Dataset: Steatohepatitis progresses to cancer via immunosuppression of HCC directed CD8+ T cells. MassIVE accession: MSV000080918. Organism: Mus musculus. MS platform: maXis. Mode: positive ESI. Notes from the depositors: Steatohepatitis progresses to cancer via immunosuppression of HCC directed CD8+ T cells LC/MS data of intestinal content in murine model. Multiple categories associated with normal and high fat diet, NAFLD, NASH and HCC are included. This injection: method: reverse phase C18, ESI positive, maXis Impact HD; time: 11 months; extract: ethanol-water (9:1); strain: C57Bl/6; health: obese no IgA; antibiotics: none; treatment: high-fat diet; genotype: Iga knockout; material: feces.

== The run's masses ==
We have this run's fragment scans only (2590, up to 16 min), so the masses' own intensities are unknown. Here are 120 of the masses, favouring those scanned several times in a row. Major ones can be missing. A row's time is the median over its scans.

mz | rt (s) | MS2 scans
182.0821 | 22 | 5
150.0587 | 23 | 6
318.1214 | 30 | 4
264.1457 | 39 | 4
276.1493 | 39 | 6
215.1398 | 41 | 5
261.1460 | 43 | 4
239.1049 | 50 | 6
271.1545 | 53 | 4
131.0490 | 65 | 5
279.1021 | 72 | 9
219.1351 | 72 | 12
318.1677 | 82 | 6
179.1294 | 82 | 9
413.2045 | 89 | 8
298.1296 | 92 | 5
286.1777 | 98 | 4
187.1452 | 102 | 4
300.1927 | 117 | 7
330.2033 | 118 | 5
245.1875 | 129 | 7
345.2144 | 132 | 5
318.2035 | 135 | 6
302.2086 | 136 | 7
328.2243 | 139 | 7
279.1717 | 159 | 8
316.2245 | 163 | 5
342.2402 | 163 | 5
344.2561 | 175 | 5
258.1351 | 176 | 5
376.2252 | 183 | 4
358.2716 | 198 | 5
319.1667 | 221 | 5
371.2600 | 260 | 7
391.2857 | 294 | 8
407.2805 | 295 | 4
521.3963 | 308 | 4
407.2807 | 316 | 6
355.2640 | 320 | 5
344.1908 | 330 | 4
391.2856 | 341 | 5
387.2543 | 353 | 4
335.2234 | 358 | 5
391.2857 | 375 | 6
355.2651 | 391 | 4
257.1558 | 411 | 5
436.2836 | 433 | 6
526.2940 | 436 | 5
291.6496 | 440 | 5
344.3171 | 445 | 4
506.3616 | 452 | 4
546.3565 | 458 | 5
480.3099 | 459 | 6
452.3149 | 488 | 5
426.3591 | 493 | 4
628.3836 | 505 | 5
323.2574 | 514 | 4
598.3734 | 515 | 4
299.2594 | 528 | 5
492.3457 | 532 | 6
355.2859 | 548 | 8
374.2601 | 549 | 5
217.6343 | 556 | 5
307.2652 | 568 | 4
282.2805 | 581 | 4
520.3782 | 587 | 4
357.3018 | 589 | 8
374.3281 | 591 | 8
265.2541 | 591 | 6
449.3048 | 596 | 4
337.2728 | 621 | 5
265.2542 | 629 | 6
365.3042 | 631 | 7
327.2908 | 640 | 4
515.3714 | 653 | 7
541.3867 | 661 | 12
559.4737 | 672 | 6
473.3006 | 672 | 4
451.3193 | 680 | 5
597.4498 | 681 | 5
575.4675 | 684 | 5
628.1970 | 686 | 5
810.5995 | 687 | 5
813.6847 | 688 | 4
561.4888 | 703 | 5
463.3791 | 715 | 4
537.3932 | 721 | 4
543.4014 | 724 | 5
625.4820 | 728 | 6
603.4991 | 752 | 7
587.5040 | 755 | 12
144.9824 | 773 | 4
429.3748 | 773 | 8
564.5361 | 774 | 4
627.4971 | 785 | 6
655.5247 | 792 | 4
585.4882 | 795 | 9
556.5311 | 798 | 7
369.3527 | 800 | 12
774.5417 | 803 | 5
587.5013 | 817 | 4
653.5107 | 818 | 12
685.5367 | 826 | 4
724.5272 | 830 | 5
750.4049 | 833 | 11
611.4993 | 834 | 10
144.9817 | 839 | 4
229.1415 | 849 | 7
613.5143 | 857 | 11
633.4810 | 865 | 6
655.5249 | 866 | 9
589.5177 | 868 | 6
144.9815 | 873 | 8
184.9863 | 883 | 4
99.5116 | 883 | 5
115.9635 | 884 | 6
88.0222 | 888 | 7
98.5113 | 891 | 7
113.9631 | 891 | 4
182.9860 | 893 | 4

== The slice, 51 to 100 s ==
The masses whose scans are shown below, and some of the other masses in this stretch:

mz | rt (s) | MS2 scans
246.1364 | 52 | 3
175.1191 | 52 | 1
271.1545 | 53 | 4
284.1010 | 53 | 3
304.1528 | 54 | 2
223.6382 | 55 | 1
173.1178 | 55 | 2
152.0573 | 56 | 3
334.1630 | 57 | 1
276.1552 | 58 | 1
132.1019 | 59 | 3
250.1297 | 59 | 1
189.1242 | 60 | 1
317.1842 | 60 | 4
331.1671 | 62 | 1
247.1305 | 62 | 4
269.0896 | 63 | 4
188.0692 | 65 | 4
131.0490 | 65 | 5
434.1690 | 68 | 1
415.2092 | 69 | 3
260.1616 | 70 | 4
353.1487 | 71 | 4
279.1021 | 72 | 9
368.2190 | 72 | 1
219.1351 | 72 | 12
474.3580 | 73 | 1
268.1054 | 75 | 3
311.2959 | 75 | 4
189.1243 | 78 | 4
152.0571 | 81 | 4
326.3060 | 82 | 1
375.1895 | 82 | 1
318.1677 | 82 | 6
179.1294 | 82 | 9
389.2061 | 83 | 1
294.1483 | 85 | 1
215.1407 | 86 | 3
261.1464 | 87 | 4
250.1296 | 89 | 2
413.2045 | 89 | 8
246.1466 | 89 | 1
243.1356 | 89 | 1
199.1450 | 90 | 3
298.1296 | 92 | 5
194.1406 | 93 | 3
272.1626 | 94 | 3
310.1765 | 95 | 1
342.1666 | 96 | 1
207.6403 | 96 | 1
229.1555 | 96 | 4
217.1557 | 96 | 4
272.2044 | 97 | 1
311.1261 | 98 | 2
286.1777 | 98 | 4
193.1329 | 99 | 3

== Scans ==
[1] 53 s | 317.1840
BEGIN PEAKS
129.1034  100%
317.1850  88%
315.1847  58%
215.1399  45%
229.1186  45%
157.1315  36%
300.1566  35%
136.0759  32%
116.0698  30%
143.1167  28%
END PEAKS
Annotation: Mass differences fit NH3 to 300.1566. Fragments with one fitting formula: 129.1034 C6H13N2O+, 116.0698 C5H10NO2+.

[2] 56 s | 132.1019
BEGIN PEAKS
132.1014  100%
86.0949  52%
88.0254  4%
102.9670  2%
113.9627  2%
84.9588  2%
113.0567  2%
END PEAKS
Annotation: Composition C6H14NO2+; not identified further. A better scan would help confirm this.

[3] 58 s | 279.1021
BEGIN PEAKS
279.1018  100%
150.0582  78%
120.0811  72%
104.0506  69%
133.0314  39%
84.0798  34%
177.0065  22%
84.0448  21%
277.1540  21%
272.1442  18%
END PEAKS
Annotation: Tentatively gamma-Glutamylmethionine, CSCCC(NC(=O)CCC(N)C(=O)O)C(=O)O or a related isomer (C10H18N2O5S, [M+H]+). Confidence 0.51. Likely class: Carboxylic acids and derivatives.
Chance of each structure for C10H18N2O5S [M+H]+: gamma-Glutamylmethionine, CSCCC(NC(=O)CCC(N)C(=O)O)C(=O)O 0.43; something else 0.57
Annotated peaks: 84.0448 C4H6NO+; 84.0798 C5H10N+; 104.0506 C7H6N+; 120.0811 C8H10N+; 133.0314 C5H9O2S+; 150.0582 C5H12NO2S+; 279.1018 precursor

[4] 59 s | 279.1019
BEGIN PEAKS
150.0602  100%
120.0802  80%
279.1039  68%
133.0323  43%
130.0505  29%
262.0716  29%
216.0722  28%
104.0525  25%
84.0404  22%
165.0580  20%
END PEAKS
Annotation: Fragments with one fitting formula: 130.0505 C5H8NO3+.

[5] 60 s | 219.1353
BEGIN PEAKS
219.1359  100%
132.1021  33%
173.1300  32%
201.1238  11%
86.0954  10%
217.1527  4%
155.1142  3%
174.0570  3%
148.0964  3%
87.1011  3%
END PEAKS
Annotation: Likely formula C9H18N2O4 ([M+H]+, ion C9H19N2O4+). A better scan would help confirm this. Confidence 0.86.
Chance of each structure for C9H18N2O4 [M+H]+: Serylleucine, CC(C)CC(NC(=O)C(N)CO)C(=O)O 0.18; CC(C)CC(NC(=O)C(O)CN)C(=O)O 0.04; something else 0.78
Annotated peaks: 86.0954 C5H12N+; 132.1021 C6H14NO2+; 148.0964 C6H14NO3+; 201.1238 C9H17N2O3+; 219.1359 precursor

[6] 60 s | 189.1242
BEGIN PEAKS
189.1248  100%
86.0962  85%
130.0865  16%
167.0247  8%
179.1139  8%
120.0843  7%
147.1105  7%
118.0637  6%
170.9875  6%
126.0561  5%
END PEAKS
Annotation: Likely formula C8H16N2O3 ([M+H]+, ion C8H17N2O3+). Confidence 0.84.
Annotated peaks: 86.0962 C5H12N+; 126.0561 C6H8NO2+; 130.0865 C6H12NO2+; 189.1248 precursor

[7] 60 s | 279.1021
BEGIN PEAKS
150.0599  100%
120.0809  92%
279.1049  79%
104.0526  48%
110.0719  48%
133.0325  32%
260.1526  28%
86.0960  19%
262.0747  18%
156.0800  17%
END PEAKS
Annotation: Mass differences fit NH3 to 262.0747, C5H7NO3 to 150.0599. Fragments with one fitting formula: 120.0809 C8H10N+, 86.0960 C5H12N+. Commonly read as 120.0809 (phenylalanine immonium), 86.0960 (leucine or isoleucine immonium), though other structures fit.

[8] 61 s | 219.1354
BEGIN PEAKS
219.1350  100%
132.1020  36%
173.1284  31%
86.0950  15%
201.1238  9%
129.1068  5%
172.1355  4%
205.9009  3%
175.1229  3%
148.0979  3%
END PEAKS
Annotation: Tentatively Serylleucine, CC(C)CC(NC(=O)C(N)CO)C(=O)O or a related isomer (C9H18N2O4, [M+H]+). Confidence 0.58.
Chance of each structure for C9H18N2O4 [M+H]+: Serylleucine, CC(C)CC(NC(=O)C(N)CO)C(=O)O 0.32; CC(C)CC(NC(=O)C(O)CN)C(=O)O 0.05; Ser-Ile, CCC(C)C(NC(=O)C(N)CO)C(=O)O 0.03; something else 0.60
Annotated peaks: 132.1020 C6H14NO2+; 148.0979 C6H14NO3+; 173.1284 C8H17N2O2+; 201.1238 C9H17N2O3+; 219.1350 precursor

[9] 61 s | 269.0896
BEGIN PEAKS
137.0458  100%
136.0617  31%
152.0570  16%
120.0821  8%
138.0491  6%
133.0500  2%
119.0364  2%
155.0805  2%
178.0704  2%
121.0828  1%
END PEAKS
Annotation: [M+H]+ of C10H12N4O5, probably Inosine, O=c1nc[nH]c2c1ncn2C1OC(CO)C(O)C1O. Confidence 0.89.
Chance of each structure for C10H12N4O5 [M+H]+: Inosine, O=c1nc[nH]c2c1ncn2C1OC(CO)C(O)C1O 0.89; something else 0.11
Annotated peaks: 120.0821 C8H10N+; 136.0617 C4H10NO4+; 137.0458 C5H5N4O+ (piece *n1cnc2c(=O)nc[nH]c21)

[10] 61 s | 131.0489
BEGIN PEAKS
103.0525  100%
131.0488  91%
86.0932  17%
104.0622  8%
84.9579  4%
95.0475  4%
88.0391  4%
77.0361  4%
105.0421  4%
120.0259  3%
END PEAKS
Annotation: Composition C9H7O+; not identified further. A better scan would help confirm this.

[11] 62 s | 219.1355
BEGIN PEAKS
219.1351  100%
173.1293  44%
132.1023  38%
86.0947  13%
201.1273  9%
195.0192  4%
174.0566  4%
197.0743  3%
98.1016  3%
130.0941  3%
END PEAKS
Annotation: Likely Serylleucine, CC(C)CC(NC(=O)C(N)CO)C(=O)O or a close isomer (C9H18N2O4, [M+H]+). Confidence 0.75. Likely class: Carboxylic acids and derivatives.
Chance of each structure for C9H18N2O4 [M+H]+: Serylleucine, CC(C)CC(NC(=O)C(N)CO)C(=O)O 0.43; CC(C)CC(NC(=O)C(O)CN)C(=O)O 0.05; something else 0.52
Annotated peaks: 132.1023 C6H14NO2+; 173.1293 C8H17N2O2+; 219.1351 precursor

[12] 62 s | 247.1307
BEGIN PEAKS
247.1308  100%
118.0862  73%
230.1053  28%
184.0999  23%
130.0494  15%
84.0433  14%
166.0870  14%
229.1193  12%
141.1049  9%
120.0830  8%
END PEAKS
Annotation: Likely formula C10H18N2O5 ([M+H]+, ion C10H19N2O5+). Confidence 0.81.
Chance of each structure for C10H18N2O5 [M+H]+: 2-amino-5-[[(1S)-1-carboxybutyl]amino]-5-oxopentanoic acid, CCCC(NC(=O)CCC(N)C(=O)O)C(=O)O 0.31; gamma-glutamylvaline, CC(C)C(NC(=O)CCC(N)C(=O)O)C(=O)O 0.30; something else 0.39
Annotated peaks: 84.0433 C4H6NO+; 118.0862 C5H12NO2+; 130.0494 C5H8NO3+; 166.0870 C9H12NO2+; 229.1193 C10H17N2O4+; 247.1308 precursor

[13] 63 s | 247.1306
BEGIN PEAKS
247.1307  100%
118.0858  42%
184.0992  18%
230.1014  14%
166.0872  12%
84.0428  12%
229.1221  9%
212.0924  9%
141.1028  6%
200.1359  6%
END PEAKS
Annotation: Likely formula C10H18N2O5 ([M+H]+, ion C10H19N2O5+). Confidence 0.79.
Chance of each structure for C10H18N2O5 [M+H]+: 2-amino-5-[[(1S)-1-carboxybutyl]amino]-5-oxopentanoic acid, CCCC(NC(=O)CCC(N)C(=O)O)C(=O)O 0.31; gamma-glutamylvaline, CC(C)C(NC(=O)CCC(N)C(=O)O)C(=O)O 0.26; something else 0.43
Annotated peaks: 118.0858 C5H12NO2+; 141.1028 C7H13N2O+; 166.0872 C9H12NO2+; 212.0924 C10H14NO4+; 230.1014 C10H16NO5+; 247.1307 precursor

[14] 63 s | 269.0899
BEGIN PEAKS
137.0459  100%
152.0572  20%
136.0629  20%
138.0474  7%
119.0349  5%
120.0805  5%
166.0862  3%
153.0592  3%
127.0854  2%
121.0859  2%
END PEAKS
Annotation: [M+H]+ of C10H12N4O5, probably Inosine, O=c1nc[nH]c2c1ncn2C1OC(CO)C(O)C1O. Confidence 0.88.
Chance of each structure for C10H12N4O5 [M+H]+: Inosine, O=c1nc[nH]c2c1ncn2C1OC(CO)C(O)C1O 0.88; something else 0.12
Annotated peaks: 120.0805 C8H10N+; 137.0459 C5H5N4O+ (piece *n1cnc2c(=O)nc[nH]c21)

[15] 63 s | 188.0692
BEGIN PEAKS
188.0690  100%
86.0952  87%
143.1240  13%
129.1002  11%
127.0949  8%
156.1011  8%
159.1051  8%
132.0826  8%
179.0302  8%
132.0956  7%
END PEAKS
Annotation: Composition C9H11NNaO2+; not identified further. This ion alone may not settle the call.

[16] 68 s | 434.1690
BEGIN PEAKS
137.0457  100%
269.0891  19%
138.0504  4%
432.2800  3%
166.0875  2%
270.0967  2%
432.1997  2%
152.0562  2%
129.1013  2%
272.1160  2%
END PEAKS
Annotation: Unknown.

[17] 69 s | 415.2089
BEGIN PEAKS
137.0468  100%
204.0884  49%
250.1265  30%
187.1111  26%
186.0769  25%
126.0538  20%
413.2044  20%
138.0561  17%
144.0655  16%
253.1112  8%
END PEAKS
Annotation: Fragments with one fitting formula: 144.0655 C6H10NO3+, 138.0561 C7H8NO2+.

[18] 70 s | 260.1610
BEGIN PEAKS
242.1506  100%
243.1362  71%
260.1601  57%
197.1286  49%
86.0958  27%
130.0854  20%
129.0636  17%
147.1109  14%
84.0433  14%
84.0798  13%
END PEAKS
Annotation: Likely formula C11H21N3O4 ([M+H]+, ion C11H22N3O4+). Confidence 0.94.
Annotated peaks: 84.0433 C4H6NO+; 84.0798 C5H10N+; 86.0958 C5H12N+; 130.0854 C6H12NO2+; 197.1286 C10H17N2O2+; 242.1506 C11H20N3O3+; 260.1601 precursor

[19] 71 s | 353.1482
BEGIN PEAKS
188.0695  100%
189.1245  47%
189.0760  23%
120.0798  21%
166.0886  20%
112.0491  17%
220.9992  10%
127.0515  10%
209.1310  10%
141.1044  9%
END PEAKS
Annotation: Composition C18H22N2NaO4+; not identified further. This ion alone may not settle the call. Confidence 0.93.
Annotated peaks: 120.0798 C8H10N+

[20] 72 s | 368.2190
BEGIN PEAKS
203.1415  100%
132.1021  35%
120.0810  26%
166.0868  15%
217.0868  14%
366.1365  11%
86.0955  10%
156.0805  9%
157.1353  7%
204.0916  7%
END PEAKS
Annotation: Candidate ion formulas, none certain: C18H30N3O5+ 0.09. Fragments with one fitting formula: 156.0805 C11H10N+, 120.0810 C8H10N+, 86.0955 C5H12N+. Commonly read as 120.0810 (phenylalanine immonium), though other structures fit.

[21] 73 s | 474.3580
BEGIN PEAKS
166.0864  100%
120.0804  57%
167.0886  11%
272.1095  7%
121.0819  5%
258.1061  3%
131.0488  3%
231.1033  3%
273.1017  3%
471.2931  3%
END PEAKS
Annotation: Composition C29H48NO4+; not identified further. Confidence 0.90.
Annotated peaks: 120.0804 C8H10N+; 166.0864 C9H12NO2+

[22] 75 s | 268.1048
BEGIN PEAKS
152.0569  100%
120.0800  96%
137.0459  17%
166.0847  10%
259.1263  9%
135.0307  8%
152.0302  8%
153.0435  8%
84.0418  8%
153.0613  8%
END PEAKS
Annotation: Likely formula C10H13N5O4 ([M+H]+, ion C10H14N5O4+). Confidence 1.00.
Chance of each structure for C10H13N5O4 [M+H]+: 2'-Deoxyguanosine, N=c1nc(O)c2ncn(C3CC(O)C(CO)O3)c2[nH]1 0.17; Nn1cnc2c(ncn2C2CC(O)C(CO)O2)c1=O 0.14; Nc1nc(=O)c2ncn(C3OC(CO)CC3O)c2[nH]1 0.12; Oxetanocin G, N=c1nc(O)c2ncn(C3OC(CO)C3CO)c2[nH]1 0.09; something else 0.48
Annotated peaks: 120.0800 C8H10N+; 135.0307 C5H3N4O+; 137.0459 C5H5N4O+; 152.0569 C5H6N5O+

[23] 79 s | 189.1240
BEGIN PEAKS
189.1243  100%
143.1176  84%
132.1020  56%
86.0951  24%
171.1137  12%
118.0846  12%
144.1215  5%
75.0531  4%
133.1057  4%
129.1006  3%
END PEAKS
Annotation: Neutral formula C8H16N2O3 ([M+H]+); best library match Gly-Leu, SMILES CC(C)CC(NC(=O)CN)C(=O)O. No standard was run, so an isomer is possible.
Annotated peaks: 132.1020 C6H14NO2+; 143.1176 C7H15N2O+; 171.1137 C8H15N2O2+; 189.1243 precursor

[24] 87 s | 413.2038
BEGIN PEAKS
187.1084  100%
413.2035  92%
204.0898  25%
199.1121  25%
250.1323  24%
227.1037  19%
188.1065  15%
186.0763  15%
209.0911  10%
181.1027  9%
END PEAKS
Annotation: Likely formula C18H28N4O7 ([M+H]+, ion C18H29N4O7+). Confidence 0.93.
Chance of each structure for C18H28N4O7 [M+H]+: CC(NC(=O)C1CCCN1C(=O)C(CCC(=O)O)NC(=O)C1CCCN1)C(=O)O (in silico) 0.16; something else 0.84
Annotated peaks: 181.1027 C14H13+; 186.0763 C8H12NO4+; 187.1084 C8H15N2O3+; 188.1065 C12H14NO+; 199.1121 C14H15O+; 209.0911 C10H13N2O3+; 227.1037 C10H15N2O4+; 250.1323 C16H16N3+; 413.2035 precursor

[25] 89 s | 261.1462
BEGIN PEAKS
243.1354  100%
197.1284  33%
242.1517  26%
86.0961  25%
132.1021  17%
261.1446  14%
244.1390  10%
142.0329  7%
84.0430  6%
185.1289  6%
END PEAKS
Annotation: Likely formula C11H20N2O5 ([M+H]+, ion C11H21N2O5+). Confidence 0.97.
Chance of each structure for C11H20N2O5 [M+H]+: Glu-Leu, CC(C)CC(NC(=O)C(N)CCC(=O)O)C(=O)O 0.17; glutamylisoleucine, CCC(C)C(NC(=O)C(N)CCC(=O)O)C(=O)O 0.14; gamma-Glutamylleucine, CC(C)CC(NC(=O)CCC(N)C(=O)O)C(=O)O 0.05; something else 0.64
Annotated peaks: 86.0961 C5H12N+; 132.1021 C6H14NO2+; 185.1289 C9H17N2O2+; 197.1284 C10H17N2O2+; 243.1354 C11H19N2O4+; 261.1446 precursor

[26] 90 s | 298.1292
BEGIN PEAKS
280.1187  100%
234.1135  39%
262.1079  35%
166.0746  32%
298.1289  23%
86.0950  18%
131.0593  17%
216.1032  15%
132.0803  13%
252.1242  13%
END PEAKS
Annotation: Composition C14H20NO6+; not identified further. Confidence 0.91.
Annotated peaks: 132.0803 C9H10N+; 216.1032 C13H14NO2+; 234.1135 C13H16NO3+; 252.1242 C13H18NO4+; 262.1079 C14H16NO4+; 280.1187 C14H18NO5+; 298.1289 precursor

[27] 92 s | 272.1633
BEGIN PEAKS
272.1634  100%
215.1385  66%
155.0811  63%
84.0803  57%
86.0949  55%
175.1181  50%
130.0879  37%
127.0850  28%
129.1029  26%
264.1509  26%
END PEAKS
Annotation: Fragments with one fitting formula: 84.0803 C5H10N+. Commonly read as 84.0803 (lysine or pipecolate immonium), though other structures fit.

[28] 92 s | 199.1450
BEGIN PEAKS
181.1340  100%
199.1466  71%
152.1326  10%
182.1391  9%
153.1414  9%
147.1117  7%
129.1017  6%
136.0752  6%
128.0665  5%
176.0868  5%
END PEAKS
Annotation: Candidate ion formulas, none certain: C10H19N2O2+ 0.85. Under C10H19N2O2+: assigned product ions: 181.1340 C10H17N2O+, 147.1117 C6H15N2O2+, 136.0752 C8H10NO+, 129.1017 C6H13N2O+. Mass differences fit H2O to 181.1340.

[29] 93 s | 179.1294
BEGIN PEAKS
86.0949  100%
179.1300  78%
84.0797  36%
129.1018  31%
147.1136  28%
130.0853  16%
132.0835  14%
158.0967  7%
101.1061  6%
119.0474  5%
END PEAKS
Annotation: Fragments with one fitting formula: 101.1061 C5H13N2+, 84.0797 C5H10N+. Commonly read as 84.0797 (lysine or pipecolate immonium), though other structures fit.

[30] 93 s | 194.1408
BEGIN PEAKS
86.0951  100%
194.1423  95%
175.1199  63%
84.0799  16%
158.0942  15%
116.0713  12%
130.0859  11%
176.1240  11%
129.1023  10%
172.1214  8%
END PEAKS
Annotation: No annotation.

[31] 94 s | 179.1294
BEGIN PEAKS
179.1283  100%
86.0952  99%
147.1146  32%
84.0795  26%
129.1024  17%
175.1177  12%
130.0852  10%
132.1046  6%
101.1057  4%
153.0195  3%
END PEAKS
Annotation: Fragments with one fitting formula: 86.0952 C5H12N+, 84.0795 C5H10N+. Commonly read as 86.0952 (leucine or isoleucine immonium), 84.0795 (lysine or pipecolate immonium), though other structures fit.

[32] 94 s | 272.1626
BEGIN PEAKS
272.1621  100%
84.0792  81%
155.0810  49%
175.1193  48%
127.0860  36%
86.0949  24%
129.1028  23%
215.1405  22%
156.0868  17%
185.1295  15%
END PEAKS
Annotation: Unknown.

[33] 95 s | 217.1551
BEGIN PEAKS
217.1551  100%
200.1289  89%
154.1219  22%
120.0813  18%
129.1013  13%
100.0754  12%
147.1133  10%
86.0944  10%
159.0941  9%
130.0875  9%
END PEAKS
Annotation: Likely formula C10H20N2O3 ([M+H]+, ion C10H21N2O3+). Confidence 0.95.
Chance of each structure for C10H20N2O3 [M+H]+: 2-(5-aminopentanoylamino)-3-methylbutanoic acid, CC(C)C(NC(=O)CCCCN)C(=O)O 0.34; something else 0.66
Annotated peaks: 100.0754 C5H10NO+; 120.0813 C8H10N+; 129.1013 C6H13N2O+; 130.0875 C6H12NO2+; 147.1133 C6H15N2O2+; 154.1219 C9H16NO+; 200.1289 C10H18NO3+; 217.1551 precursor

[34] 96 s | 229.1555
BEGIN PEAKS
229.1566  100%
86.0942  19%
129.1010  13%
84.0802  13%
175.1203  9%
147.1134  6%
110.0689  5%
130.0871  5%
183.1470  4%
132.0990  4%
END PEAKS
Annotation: Tentative composition C11H21N2O3+. Confidence 0.81. Likely class: Carboxylic acids and derivatives. Possibly formed in the source.
Annotated peaks: 84.0802 C5H10N+; 129.1010 C6H13N2O+; 130.0871 C6H12NO2+; 147.1134 C6H15N2O2+; 229.1566 precursor

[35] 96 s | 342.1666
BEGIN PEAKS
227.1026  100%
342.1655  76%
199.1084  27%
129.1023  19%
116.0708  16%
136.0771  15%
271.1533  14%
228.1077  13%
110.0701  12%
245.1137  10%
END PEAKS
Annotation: Likely formula C15H23N3O6 ([M+H]+, ion C15H24N3O6+). Confidence 0.93.
Chance of each structure for C15H23N3O6 [M+H]+: Pro-Glu-Pro, O=C(O)CCC(NC(=O)C1CCCN1)C(=O)N1CCCC1C(=O)O 0.24; something else 0.76
Annotated peaks: 110.0701 C5H8N3+; 116.0708 C5H10NO2+; 129.1023 C6H13N2O+; 199.1084 C9H15N2O3+; 227.1026 C10H15N2O4+; 245.1137 C10H17N2O5+; 271.1533 C14H23O5+; 342.1655 precursor

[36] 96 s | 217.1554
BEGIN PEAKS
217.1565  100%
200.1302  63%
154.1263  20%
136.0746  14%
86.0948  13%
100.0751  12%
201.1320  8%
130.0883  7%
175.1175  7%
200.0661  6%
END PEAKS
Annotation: Composition C10H21N2O3+; not identified further. A better scan would help confirm this.

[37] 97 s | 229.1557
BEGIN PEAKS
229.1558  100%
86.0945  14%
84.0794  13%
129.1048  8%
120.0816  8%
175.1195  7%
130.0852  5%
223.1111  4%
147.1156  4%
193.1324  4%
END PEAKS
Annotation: Tentative composition C11H21N2O3+. Possibly formed in the source.

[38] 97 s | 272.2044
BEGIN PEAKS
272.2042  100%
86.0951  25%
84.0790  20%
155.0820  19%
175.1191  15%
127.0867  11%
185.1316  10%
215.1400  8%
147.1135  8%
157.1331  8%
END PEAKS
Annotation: No confident match or formula.

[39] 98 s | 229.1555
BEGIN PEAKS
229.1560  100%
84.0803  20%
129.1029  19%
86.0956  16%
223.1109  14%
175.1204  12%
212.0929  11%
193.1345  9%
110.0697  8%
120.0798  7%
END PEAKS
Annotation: Tentative composition C11H21N2O3+. Confidence 0.82. Likely class: Carboxylic acids and derivatives. Possibly formed in the source.
Annotated peaks: 84.0803 C5H10N+; 86.0956 C5H12N+; 120.0798 C8H10N+; 129.1029 C6H13N2O+; 193.1345 C11H17N2O+; 229.1560 precursor

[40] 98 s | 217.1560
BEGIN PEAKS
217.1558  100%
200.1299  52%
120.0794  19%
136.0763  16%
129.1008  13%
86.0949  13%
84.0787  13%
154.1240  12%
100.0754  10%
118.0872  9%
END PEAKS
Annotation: Composition C10H21N2O3+; not identified further. A better scan would help confirm this.

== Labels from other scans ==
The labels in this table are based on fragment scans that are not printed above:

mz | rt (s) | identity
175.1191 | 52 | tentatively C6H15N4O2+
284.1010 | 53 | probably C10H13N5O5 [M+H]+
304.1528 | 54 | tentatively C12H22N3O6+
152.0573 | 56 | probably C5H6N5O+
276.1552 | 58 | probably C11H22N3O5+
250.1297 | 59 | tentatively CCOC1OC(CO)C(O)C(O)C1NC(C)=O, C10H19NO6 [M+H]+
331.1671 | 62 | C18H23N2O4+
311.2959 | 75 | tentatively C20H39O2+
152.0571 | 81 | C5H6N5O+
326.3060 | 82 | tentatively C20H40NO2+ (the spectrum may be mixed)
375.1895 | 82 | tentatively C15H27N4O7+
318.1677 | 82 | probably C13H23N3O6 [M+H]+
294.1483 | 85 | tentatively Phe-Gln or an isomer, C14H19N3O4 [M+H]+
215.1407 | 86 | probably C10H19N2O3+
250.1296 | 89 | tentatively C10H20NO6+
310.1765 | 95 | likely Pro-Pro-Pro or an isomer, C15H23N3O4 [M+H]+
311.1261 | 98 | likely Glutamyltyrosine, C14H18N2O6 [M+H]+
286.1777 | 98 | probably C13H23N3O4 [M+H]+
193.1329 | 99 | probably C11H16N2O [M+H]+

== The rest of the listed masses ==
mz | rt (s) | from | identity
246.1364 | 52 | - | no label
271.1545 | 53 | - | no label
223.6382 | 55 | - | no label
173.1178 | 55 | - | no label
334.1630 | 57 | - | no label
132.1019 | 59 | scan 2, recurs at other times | probably C6H14NO2+ (perhaps background, or a peak's tail)
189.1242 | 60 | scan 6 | probably C8H16N2O3 [M+H]+
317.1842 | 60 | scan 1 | no label
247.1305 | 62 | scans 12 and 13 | probably C10H18N2O5 [M+H]+
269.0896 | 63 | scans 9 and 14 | likely Inosine, C10H12N4O5 [M+H]+
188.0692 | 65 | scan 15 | probably C9H11NNaO2+
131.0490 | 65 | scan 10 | probably C9H7O+
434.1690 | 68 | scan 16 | no label
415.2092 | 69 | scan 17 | no label
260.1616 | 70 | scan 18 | probably C11H21N3O4 [M+H]+
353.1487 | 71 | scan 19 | probably C18H22N2NaO4+
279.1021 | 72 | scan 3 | tentatively gamma-Glutamylmethionine or an isomer, C10H18N2O5S [M+H]+
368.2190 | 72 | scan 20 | no label
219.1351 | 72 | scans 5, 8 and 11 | likely Serylleucine or an isomer, C9H18N2O4 [M+H]+
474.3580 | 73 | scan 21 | C29H48NO4+
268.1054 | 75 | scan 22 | probably C10H13N5O4 [M+H]+
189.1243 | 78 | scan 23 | putatively Gly-Leu or an isomer, C8H16N2O3 [M+H]+
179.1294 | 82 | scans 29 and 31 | no label
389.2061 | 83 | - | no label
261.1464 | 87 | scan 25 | probably C11H20N2O5 [M+H]+
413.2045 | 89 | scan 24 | probably C18H28N4O7 [M+H]+
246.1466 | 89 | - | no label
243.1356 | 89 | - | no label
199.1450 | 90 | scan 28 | no label
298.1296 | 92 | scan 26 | C14H20NO6+
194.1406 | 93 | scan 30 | no label
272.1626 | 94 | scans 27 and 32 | no label
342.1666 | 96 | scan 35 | probably C15H23N3O6 [M+H]+
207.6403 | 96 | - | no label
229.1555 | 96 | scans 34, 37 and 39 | tentatively C11H21N2O3+
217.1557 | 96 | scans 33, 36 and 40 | probably C10H20N2O3 [M+H]+
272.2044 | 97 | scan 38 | no label